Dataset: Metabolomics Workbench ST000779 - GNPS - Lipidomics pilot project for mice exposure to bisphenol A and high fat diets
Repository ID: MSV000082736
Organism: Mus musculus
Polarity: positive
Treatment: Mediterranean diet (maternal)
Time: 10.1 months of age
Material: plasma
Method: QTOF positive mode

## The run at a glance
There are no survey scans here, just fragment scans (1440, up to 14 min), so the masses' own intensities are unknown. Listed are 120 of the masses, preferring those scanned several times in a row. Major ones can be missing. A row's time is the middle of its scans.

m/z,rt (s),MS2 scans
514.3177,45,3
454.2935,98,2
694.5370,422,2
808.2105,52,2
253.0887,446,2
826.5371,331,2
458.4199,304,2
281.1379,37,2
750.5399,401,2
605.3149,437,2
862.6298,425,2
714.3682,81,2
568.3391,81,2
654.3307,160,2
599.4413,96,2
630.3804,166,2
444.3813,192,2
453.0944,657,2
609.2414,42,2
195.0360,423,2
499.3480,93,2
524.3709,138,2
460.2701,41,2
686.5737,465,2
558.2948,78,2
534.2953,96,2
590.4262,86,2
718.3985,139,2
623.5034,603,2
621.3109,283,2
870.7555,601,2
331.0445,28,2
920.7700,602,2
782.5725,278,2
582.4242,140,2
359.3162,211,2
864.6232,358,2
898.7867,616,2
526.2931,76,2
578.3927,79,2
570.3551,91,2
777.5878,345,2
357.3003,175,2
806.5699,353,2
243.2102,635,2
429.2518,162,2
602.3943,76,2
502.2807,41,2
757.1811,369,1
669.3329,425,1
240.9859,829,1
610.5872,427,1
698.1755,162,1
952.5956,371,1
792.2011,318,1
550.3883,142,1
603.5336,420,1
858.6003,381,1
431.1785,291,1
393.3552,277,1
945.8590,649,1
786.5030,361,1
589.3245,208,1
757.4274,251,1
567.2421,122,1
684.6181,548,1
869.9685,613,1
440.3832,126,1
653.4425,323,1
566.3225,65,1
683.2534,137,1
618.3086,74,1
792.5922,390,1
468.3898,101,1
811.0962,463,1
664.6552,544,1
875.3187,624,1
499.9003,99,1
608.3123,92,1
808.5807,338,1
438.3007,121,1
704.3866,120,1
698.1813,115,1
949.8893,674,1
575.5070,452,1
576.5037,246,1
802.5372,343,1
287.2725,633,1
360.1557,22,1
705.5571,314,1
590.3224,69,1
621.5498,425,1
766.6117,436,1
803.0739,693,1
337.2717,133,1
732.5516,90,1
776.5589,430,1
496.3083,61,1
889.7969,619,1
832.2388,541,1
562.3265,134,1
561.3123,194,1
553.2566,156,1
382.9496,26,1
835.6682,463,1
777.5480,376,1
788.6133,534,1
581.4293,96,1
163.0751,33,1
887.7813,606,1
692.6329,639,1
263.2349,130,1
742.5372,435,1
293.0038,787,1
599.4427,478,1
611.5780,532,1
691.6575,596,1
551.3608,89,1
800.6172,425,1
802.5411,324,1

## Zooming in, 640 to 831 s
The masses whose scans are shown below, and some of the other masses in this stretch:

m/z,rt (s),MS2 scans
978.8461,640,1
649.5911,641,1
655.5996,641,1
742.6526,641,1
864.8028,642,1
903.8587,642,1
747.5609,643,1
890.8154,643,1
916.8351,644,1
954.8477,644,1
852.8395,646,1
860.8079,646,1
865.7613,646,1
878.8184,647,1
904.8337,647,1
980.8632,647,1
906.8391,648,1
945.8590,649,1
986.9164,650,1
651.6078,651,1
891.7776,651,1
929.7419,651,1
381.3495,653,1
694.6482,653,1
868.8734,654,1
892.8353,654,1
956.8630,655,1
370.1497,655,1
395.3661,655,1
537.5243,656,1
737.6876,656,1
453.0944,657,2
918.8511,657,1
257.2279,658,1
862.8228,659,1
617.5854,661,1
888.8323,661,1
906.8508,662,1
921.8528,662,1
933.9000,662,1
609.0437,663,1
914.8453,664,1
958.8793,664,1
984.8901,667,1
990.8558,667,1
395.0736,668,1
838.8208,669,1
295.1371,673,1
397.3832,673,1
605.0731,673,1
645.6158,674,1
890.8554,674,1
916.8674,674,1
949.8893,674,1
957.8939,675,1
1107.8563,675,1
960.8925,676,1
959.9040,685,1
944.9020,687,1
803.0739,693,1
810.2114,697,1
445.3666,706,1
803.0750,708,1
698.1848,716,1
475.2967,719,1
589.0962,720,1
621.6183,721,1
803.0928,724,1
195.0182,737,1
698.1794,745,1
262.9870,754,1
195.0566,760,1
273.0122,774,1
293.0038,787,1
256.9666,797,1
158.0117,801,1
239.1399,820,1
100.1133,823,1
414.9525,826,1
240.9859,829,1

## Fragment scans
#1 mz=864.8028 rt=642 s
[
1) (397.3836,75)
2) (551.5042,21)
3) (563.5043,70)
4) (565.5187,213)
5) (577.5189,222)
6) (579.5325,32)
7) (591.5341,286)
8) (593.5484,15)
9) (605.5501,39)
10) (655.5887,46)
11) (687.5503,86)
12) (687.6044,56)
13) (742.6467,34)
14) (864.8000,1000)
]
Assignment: [M+NH4]+ of TG 51:1, C54H102O6 (rule-based lipid annotation). Sum composition; the individual chains are not resolved.
Peaks: 397.3836 = C29H49+; 551.5042 = C35H67O4+; 563.5043 = C36H67O4+; 565.5187 = C36H69O4+; 577.5189 = C37H69O4+; 579.5325 = C37H71O4+; 591.5341 = C38H71O4+; 593.5484 = C38H73O4+; 605.5501 = C39H73O4+; 655.5887 = C40H79O6+; 864.8000 = C54H106NO6+ (precursor)

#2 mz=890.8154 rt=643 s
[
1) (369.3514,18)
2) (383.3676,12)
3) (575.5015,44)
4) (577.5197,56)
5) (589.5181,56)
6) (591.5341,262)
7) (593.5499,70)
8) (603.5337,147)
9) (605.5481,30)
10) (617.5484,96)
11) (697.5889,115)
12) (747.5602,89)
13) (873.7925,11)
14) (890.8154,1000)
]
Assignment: Lipid: TG 53:2 (C56H104O6, [M+NH4]+).
Peaks: 369.3514 = C27H45+; 383.3676 = C28H47+; 575.5015 = C37H67O4+; 577.5197 = C37H69O4+; 589.5181 = C38H69O4+; 591.5341 = C38H71O4+; 593.5499 = C38H73O4+; 603.5337 = C39H71O4+; 605.5481 = C39H73O4+; 617.5484 = C40H73O4+; 873.7925 = C56H105O6+ (NH3 lost); 890.8154 = C56H108NO6+ (precursor)

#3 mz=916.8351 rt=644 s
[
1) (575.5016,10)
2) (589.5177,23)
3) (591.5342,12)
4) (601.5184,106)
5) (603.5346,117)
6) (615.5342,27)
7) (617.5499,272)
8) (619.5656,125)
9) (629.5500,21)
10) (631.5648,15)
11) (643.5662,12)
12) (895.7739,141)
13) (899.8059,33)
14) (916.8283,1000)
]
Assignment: Level 3: TG 55:3 | C58H106O6 | [M+NH4]+.
Peaks: 589.5177 = C38H69O4+; 591.5342 = C38H71O4+; 601.5184 = C39H69O4+; 603.5346 = C39H71O4+; 615.5342 = C40H71O4+; 617.5499 = C40H73O4+; 619.5656 = C40H75O4+; 629.5500 = C41H73O4+; 631.5648 = C41H75O4+; 643.5662 = C42H75O4+; 899.8059 = C58H107O6+ (NH3 lost); 916.8283 = C58H110NO6+ (precursor)

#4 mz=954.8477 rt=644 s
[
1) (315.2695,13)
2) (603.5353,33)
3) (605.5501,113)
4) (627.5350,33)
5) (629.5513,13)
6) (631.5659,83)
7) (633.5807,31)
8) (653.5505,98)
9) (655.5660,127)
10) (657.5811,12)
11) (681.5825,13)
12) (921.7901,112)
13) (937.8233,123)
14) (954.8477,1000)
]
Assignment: Level 3: TG 58:5 | C61H108O6 | [M+NH4]+.
Peaks: 315.2695 = C22H35O+; 603.5353 = C39H71O4+; 605.5501 = C39H73O4+; 627.5350 = C41H71O4+; 629.5513 = C41H73O4+; 631.5659 = C41H75O4+; 633.5807 = C41H77O4+; 653.5505 = C43H73O4+; 655.5660 = C43H75O4+; 657.5811 = C43H77O4+; 681.5825 = C45H77O4+; 937.8233 = C61H109O6+ (NH3 lost); 954.8477 = C61H112NO6+ (precursor)

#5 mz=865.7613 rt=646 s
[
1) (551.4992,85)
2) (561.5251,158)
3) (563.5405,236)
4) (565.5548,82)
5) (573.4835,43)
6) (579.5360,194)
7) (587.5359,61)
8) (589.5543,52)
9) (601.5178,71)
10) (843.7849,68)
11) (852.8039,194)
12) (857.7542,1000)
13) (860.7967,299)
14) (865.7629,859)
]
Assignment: Ion formula C55H102NaO5+; adduct and structure open. This ion alone may not settle the call. Some main peaks are unassigned, so the spectrum may be mixed.

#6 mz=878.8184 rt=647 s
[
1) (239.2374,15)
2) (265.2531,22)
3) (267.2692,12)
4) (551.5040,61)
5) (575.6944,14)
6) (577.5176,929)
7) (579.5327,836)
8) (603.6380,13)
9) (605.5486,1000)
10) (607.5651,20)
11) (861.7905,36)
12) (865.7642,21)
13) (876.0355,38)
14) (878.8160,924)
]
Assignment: Lipid: TG 52:1 (C55H104O6, [M+NH4]+).
Peaks: 551.5040 = C35H67O4+; 577.5176 = C37H69O4+; 579.5327 = C37H71O4+; 605.5486 = C39H73O4+; 878.8160 = C55H108NO6+ (precursor)

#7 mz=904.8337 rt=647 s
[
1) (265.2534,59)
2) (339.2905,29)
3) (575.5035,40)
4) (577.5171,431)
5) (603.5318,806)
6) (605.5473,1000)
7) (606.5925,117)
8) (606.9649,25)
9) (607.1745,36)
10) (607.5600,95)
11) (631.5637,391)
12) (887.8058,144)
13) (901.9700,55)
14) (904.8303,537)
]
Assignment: triacylglycerol; TG 54:2; C57H106O6; [M+NH4]+.
Peaks: 265.2534 = C18H33O+; 575.5035 = C37H67O4+; 577.5171 = C37H69O4+; 631.5637 = C41H75O4+; 887.8058 = C57H107O6+ (NH3 lost); 904.8303 = C57H110NO6+ (precursor)

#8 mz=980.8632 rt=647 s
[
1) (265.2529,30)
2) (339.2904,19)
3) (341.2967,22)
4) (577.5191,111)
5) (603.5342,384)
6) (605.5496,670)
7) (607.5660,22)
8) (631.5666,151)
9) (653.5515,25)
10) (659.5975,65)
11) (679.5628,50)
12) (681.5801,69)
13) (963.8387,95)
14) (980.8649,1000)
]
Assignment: Level 3: TG 60:6 | C63H110O6 | [M+NH4]+.
Peaks: 265.2529 = C18H33O+; 577.5191 = C37H69O4+; 603.5342 = C39H71O4+; 605.5496 = C39H73O4+; 631.5666 = C41H75O4+; 659.5975 = C43H79O4+; 681.5801 = C45H77O4+; 963.8387 = C63H111O6+ (NH3 lost); 980.8649 = C63H114NO6+ (precursor)

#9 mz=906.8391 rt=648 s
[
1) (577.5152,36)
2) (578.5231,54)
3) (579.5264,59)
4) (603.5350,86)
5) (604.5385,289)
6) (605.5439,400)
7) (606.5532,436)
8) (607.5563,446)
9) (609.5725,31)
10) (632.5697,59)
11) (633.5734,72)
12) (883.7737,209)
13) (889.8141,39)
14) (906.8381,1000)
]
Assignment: Ion formula C57H110NO6+; adduct and structure open. The selected precursor is its M+2 isotope peak.

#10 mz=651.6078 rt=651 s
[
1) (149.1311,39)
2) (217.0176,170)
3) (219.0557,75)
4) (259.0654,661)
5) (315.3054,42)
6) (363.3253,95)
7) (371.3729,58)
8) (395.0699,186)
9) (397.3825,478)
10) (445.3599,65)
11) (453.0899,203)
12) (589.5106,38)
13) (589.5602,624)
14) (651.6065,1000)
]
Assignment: Best ion formula, uncertain: C45H79O2+. Some main peaks are unassigned, so the spectrum may be mixed.

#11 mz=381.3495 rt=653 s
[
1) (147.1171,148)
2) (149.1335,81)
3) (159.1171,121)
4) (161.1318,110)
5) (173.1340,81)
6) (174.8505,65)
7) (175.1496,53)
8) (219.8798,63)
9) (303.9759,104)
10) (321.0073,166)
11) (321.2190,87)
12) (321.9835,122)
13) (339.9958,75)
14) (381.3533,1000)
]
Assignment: Fragments with one fitting formula: 173.1340 C13H17+, 159.1171 C12H15+, 149.1335 C11H17+, 147.1171 C11H15+. No formula scored well. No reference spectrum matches.

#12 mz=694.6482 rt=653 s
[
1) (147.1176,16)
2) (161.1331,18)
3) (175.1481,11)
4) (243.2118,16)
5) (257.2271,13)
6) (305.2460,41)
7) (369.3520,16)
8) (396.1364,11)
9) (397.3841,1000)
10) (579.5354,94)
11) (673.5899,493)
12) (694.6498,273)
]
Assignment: [M+NH4]+ of C47H80O2; probably SE 29:1/18:2, CCCCCC=CCC=CCCCCCCCC(=O)OC1CCC2(C)C(=CCC3C2CCC2(C)C(C(C)CCC(CC)C(C)C)CCC32)C1 or a near isomer. Confidence 0.87. Class: Steroids and steroid derivatives.
Peaks: 397.3841 = C29H49+; 694.6498 = C47H84NO2+ (precursor)
Possible structures for C47H80O2 [M+NH4]+ (probability): SE 29:1/18:2, CCCCCC=CCC=CCCCCCCCC(=O)OC1CCC2(C)C(=CCC3C2CCC2(C)C(C(C)CCC(CC)C(C)C)CCC32)C1 0.43; CCCCCC1CC1CC1CC1CCCCCCCC(=O)OC1CCC2(C)C(=CCC3C2CCC2(C)C(C(C)CCCC(C)C)CCC32)C1 0.09; other 0.48

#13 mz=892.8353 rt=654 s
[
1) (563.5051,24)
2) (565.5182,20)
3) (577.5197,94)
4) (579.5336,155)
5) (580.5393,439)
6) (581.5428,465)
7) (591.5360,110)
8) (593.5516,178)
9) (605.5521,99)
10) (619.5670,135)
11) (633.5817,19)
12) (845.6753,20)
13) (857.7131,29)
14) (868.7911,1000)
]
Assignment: Ion formula C56H110NO6+; adduct and structure open.

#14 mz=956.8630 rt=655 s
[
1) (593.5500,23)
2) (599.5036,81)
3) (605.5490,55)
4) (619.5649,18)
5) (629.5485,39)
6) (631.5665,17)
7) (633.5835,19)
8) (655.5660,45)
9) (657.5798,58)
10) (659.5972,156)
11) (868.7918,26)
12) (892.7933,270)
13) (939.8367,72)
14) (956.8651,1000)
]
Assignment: [M+NH4]+ of TG 58:4, C61H110O6 (rule-based lipid annotation).
Peaks: 593.5500 = C38H73O4+; 599.5036 = C39H67O4+; 605.5490 = C39H73O4+; 619.5649 = C40H75O4+; 629.5485 = C41H73O4+; 631.5665 = C41H75O4+; 633.5835 = C41H77O4+; 655.5660 = C43H75O4+; 657.5798 = C43H77O4+; 659.5972 = C43H79O4+; 868.7918 = C60H102NO2+; 892.7933 = C59H104O5+•; 939.8367 = C61H111O6+ (NH3 lost); 956.8651 = C61H114NO6+ (precursor)

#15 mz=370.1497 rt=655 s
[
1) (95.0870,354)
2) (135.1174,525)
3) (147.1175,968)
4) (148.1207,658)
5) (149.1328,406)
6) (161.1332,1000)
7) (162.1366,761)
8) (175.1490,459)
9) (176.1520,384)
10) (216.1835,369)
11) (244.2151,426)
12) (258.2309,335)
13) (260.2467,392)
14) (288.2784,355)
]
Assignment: Fragments with one fitting formula: 161.1332 C12H17+, 149.1328 C11H17+, 147.1175 C11H15+, 135.1174 C10H15+. No formula scored well. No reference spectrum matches.

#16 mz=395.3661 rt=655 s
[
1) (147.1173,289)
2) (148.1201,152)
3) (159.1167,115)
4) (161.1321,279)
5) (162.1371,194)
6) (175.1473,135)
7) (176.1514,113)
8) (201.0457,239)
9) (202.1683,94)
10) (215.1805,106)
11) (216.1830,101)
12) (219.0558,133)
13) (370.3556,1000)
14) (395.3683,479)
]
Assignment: Fragments with one fitting formula: 161.1321 C12H17+, 159.1167 C12H15+, 147.1173 C11H15+. No formula scored well. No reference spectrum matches.

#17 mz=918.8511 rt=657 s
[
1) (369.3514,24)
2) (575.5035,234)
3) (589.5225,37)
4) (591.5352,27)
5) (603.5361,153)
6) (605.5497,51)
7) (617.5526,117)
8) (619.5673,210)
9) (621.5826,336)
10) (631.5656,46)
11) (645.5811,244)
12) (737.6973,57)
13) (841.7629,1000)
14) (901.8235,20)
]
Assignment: Level 3: TG 55:2 | C58H108O6 | [M+NH4]+.
Peaks: 575.5035 = C37H67O4+; 603.5361 = C39H71O4+; 605.5497 = C39H73O4+; 617.5526 = C40H73O4+; 619.5673 = C40H75O4+; 621.5826 = C40H77O4+; 631.5656 = C41H75O4+; 645.5811 = C42H77O4+; 841.7629 = C55H101O5+

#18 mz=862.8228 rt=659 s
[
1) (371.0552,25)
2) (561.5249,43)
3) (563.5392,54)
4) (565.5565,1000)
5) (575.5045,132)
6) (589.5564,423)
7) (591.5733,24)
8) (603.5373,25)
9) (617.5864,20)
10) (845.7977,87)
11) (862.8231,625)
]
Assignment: Best ion formula, uncertain: C55H108NO5+.
Peaks: 561.5249 = C37H69O3+; 563.5392 = C37H71O3+; 565.5565 = C37H73O3+; 589.5564 = C39H73O3+; 845.7977 = C55H105O5+ (NH3 lost); 862.8231 = C55H108NO5+ (precursor)

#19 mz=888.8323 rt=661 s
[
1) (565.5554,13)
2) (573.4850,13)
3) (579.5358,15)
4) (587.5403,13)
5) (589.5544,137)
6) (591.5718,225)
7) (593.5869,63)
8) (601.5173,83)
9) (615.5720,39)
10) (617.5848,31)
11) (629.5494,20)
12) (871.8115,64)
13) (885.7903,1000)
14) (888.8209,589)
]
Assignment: Best ion formula, uncertain: C57H110NO5+. This ion alone may not settle the call. Some main peaks are unassigned, so the spectrum may be mixed.

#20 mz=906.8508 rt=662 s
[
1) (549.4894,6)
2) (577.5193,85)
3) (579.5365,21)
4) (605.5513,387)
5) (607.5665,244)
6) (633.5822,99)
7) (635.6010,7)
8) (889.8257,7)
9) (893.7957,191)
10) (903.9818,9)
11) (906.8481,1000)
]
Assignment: triacylglycerol; TG 54:1; C57H108O6; [M+NH4]+.
Peaks: 577.5193 = C37H69O4+; 579.5365 = C37H71O4+; 605.5513 = C39H73O4+; 607.5665 = C39H75O4+; 633.5822 = C41H77O4+; 906.8481 = C57H112NO6+ (precursor)

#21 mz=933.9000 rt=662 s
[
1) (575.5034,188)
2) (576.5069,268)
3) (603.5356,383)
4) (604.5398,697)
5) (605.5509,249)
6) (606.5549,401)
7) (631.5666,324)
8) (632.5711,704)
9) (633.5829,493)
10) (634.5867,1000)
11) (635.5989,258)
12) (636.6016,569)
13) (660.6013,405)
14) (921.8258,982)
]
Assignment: Best ion formula, uncertain: C59H117N2O5+. This ion alone may not settle the call.

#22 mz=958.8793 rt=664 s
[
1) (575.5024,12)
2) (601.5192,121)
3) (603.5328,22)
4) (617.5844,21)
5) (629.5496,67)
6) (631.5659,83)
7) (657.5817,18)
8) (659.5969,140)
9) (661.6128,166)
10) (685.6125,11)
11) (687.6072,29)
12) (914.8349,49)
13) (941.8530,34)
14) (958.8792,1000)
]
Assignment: Lipid: TG 58:3 (C61H112O6, [M+NH4]+). Sum composition; the individual chains are not resolved.
Peaks: 575.5024 = C37H67O4+; 601.5192 = C39H69O4+; 603.5328 = C39H71O4+; 617.5844 = C41H77O3+; 629.5496 = C41H73O4+; 631.5659 = C41H75O4+; 657.5817 = C43H77O4+; 659.5969 = C43H79O4+; 661.6128 = C43H81O4+; 685.6125 = C45H81O4+; 914.8349 = C59H110O6+•; 941.8530 = C61H113O6+ (NH3 lost); 958.8792 = C61H116NO6+ (precursor)

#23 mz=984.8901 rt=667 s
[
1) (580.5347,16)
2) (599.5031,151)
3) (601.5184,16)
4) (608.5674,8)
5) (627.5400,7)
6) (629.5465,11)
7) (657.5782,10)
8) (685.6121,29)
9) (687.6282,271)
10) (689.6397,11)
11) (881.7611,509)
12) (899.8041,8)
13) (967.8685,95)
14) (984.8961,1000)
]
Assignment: Level 3: TG 60:4 | C63H114O6 | [M+NH4]+.
Peaks: 599.5031 = C39H67O4+; 685.6121 = C45H81O4+; 687.6282 = C45H83O4+; 967.8685 = C63H115O6+ (NH3 lost); 984.8961 = C63H118NO6+ (precursor)

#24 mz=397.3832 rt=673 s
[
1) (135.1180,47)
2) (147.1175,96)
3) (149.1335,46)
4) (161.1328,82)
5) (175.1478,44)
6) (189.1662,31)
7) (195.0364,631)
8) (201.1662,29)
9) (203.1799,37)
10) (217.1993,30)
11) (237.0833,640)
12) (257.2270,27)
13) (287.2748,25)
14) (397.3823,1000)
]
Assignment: Fragments with one fitting formula: 161.1328 C12H17+, 149.1335 C11H17+, 147.1175 C11H15+, 135.1180 C10H15+. No formula scored well. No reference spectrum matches.

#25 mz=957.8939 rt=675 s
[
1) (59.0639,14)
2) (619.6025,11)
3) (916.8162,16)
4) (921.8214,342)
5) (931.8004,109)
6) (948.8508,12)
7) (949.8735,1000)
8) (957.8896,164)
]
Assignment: Best ion formula, uncertain: C61H117N2O5+. This ion alone may not settle the call. Some main peaks are unassigned, so the spectrum may be mixed.

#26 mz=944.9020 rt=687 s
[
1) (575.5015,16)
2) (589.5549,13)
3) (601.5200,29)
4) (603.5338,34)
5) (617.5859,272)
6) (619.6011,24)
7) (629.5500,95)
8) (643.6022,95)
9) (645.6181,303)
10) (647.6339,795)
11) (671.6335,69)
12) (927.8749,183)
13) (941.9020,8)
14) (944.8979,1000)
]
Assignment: Best ion formula, uncertain: C61H118NO5+.
Peaks: 603.5338 = C39H71O4+; 617.5859 = C41H77O3+; 643.6022 = C43H79O3+; 645.6181 = C43H81O3+; 647.6339 = C43H83O3+; 671.6335 = C45H83O3+; 927.8749 = C61H115O5+ (NH3 lost); 944.8979 = C61H118NO5+ (precursor)

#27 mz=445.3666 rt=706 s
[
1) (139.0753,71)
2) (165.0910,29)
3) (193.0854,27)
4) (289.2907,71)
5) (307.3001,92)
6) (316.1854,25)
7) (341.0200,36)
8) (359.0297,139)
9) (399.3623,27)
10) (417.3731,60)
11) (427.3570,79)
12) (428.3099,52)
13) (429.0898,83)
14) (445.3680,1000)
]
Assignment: Best ion formula, uncertain: C29H49O3+. Confidence 0.53.
Peaks: 139.0753 = C8H11O2+; 165.0910 = C10H13O2+; 193.0854 = C11H13O3+; 289.2907 = C21H37+; 307.3001 = C21H39O+; 399.3623 = C28H47O+ (CH2O2 lost); 417.3731 = C28H49O2+ (CO lost); 427.3570 = C29H47O2+ (H2O lost); 445.3680 = C29H49O3+ (precursor)

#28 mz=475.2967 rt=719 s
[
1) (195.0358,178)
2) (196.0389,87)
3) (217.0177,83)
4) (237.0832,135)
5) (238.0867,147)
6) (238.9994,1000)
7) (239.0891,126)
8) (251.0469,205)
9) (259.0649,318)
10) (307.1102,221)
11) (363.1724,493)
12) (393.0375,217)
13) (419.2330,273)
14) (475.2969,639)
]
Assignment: Best ion formula, uncertain: C28H44O4P+. This spectrum alone may not be enough to confirm it.

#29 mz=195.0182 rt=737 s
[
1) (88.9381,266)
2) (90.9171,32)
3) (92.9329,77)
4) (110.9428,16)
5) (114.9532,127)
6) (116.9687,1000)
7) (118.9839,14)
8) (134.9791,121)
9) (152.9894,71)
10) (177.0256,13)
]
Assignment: Reads as inorganic or metal-containing ion. Confidence 0.80.

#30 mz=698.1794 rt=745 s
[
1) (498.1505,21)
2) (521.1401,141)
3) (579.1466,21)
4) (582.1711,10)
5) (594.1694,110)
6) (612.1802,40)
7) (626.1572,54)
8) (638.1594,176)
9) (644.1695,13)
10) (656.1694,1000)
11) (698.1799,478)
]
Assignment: Neutral losses: C2H2O to 656.1694, C2H4O2 to 638.1594. No formula scored well. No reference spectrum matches.

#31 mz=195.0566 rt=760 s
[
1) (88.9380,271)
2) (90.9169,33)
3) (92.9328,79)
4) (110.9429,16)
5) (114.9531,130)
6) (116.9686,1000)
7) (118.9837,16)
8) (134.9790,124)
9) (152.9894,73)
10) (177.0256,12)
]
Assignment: Reads as inorganic or metal-containing ion. Confidence 0.80.

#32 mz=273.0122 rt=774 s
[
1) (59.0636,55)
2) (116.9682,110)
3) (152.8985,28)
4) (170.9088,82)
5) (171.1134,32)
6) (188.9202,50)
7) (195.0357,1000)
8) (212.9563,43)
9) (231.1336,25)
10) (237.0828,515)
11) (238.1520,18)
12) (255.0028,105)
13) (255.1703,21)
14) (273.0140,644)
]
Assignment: Reads as inorganic or metal-containing ion. This scan alone may not settle the call. Confidence 0.65.

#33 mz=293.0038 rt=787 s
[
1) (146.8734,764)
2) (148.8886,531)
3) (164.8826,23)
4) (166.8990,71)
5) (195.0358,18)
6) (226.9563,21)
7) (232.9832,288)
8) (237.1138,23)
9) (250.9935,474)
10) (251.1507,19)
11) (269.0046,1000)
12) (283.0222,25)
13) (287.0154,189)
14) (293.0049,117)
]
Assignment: Neutral losses: C2H2O to 250.9935, C2H4O2 to 232.9832. No formula scored well. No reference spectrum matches.

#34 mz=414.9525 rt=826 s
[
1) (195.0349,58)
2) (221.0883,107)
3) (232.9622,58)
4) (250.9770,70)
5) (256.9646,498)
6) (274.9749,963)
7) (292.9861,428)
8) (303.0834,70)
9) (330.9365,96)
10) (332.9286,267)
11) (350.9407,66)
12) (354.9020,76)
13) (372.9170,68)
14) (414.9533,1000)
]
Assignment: Reads as inorganic or metal-containing ion. Confidence 0.80.

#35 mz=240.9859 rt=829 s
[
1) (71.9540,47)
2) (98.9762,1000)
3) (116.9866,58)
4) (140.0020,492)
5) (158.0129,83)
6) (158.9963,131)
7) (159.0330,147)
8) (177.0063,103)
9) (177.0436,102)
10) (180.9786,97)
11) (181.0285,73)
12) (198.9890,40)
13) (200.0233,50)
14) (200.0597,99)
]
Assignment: Reads as metal adduct ion. Confidence 0.51.

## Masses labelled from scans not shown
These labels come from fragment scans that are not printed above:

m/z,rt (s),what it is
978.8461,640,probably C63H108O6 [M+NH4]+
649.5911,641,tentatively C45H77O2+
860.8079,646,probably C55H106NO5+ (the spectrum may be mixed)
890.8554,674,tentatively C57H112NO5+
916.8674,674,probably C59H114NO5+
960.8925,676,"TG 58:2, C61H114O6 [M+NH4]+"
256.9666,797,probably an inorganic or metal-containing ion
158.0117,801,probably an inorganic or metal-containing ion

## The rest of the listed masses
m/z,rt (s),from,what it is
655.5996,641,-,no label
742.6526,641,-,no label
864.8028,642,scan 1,"TG 51:1, C54H102O6 [M+NH4]+"
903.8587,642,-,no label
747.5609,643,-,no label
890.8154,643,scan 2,"TG 53:2, C56H104O6 [M+NH4]+"
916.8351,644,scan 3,"TG 55:3, C58H106O6 [M+NH4]+"
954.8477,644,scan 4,"TG 58:5, C61H108O6 [M+NH4]+"
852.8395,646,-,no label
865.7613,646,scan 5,probably C55H102NaO5+ (the spectrum may be mixed)
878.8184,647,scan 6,"TG 52:1, C55H104O6 [M+NH4]+"
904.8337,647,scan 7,"TG 54:2, C57H106O6 [M+NH4]+"
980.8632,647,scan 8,"TG 60:6, C63H110O6 [M+NH4]+"
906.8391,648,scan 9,perhaps an isotope peak of C57H110NO6+
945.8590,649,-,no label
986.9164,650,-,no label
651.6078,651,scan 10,tentatively C45H79O2+ (the spectrum may be mixed)
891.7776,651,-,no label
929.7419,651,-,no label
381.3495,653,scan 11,no label
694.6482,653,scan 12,"likely SE 29:1/18:2 or an isomer, C47H80O2 [M+NH4]+"
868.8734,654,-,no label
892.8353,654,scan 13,probably C56H110NO6+
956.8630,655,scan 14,"TG 58:4, C61H110O6 [M+NH4]+"
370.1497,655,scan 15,no label
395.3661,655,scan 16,no label
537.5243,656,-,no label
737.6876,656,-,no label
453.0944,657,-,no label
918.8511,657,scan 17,"TG 55:2, C58H108O6 [M+NH4]+"
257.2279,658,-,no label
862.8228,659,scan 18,tentatively C55H108NO5+
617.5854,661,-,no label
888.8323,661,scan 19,tentatively C57H110NO5+ (the spectrum may be mixed)
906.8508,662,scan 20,"TG 54:1, C57H108O6 [M+NH4]+"
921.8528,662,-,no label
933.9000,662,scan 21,tentatively C59H117N2O5+
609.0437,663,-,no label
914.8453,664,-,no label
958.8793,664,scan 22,"TG 58:3, C61H112O6 [M+NH4]+"
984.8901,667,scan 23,"TG 60:4, C63H114O6 [M+NH4]+"
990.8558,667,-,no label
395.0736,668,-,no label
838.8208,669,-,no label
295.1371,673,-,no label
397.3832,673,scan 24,no label
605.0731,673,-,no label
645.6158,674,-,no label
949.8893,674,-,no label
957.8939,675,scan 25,tentatively C61H117N2O5+ (the spectrum may be mixed)
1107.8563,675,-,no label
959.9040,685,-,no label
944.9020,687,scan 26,tentatively C61H118NO5+
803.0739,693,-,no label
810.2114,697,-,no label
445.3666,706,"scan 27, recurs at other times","tentatively C29H49O3+ (perhaps background, or a peak's tail)"
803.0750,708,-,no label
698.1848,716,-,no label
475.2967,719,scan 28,tentatively C28H44O4P+
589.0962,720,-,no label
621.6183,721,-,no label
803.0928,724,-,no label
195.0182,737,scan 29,probably an inorganic or metal-containing ion
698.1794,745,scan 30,no label
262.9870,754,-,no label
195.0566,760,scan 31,probably an inorganic or metal-containing ion
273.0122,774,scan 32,probably an inorganic or metal-containing ion
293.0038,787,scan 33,no label
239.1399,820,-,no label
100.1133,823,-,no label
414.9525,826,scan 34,probably an inorganic or metal-containing ion
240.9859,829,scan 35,probably a metal adduct ion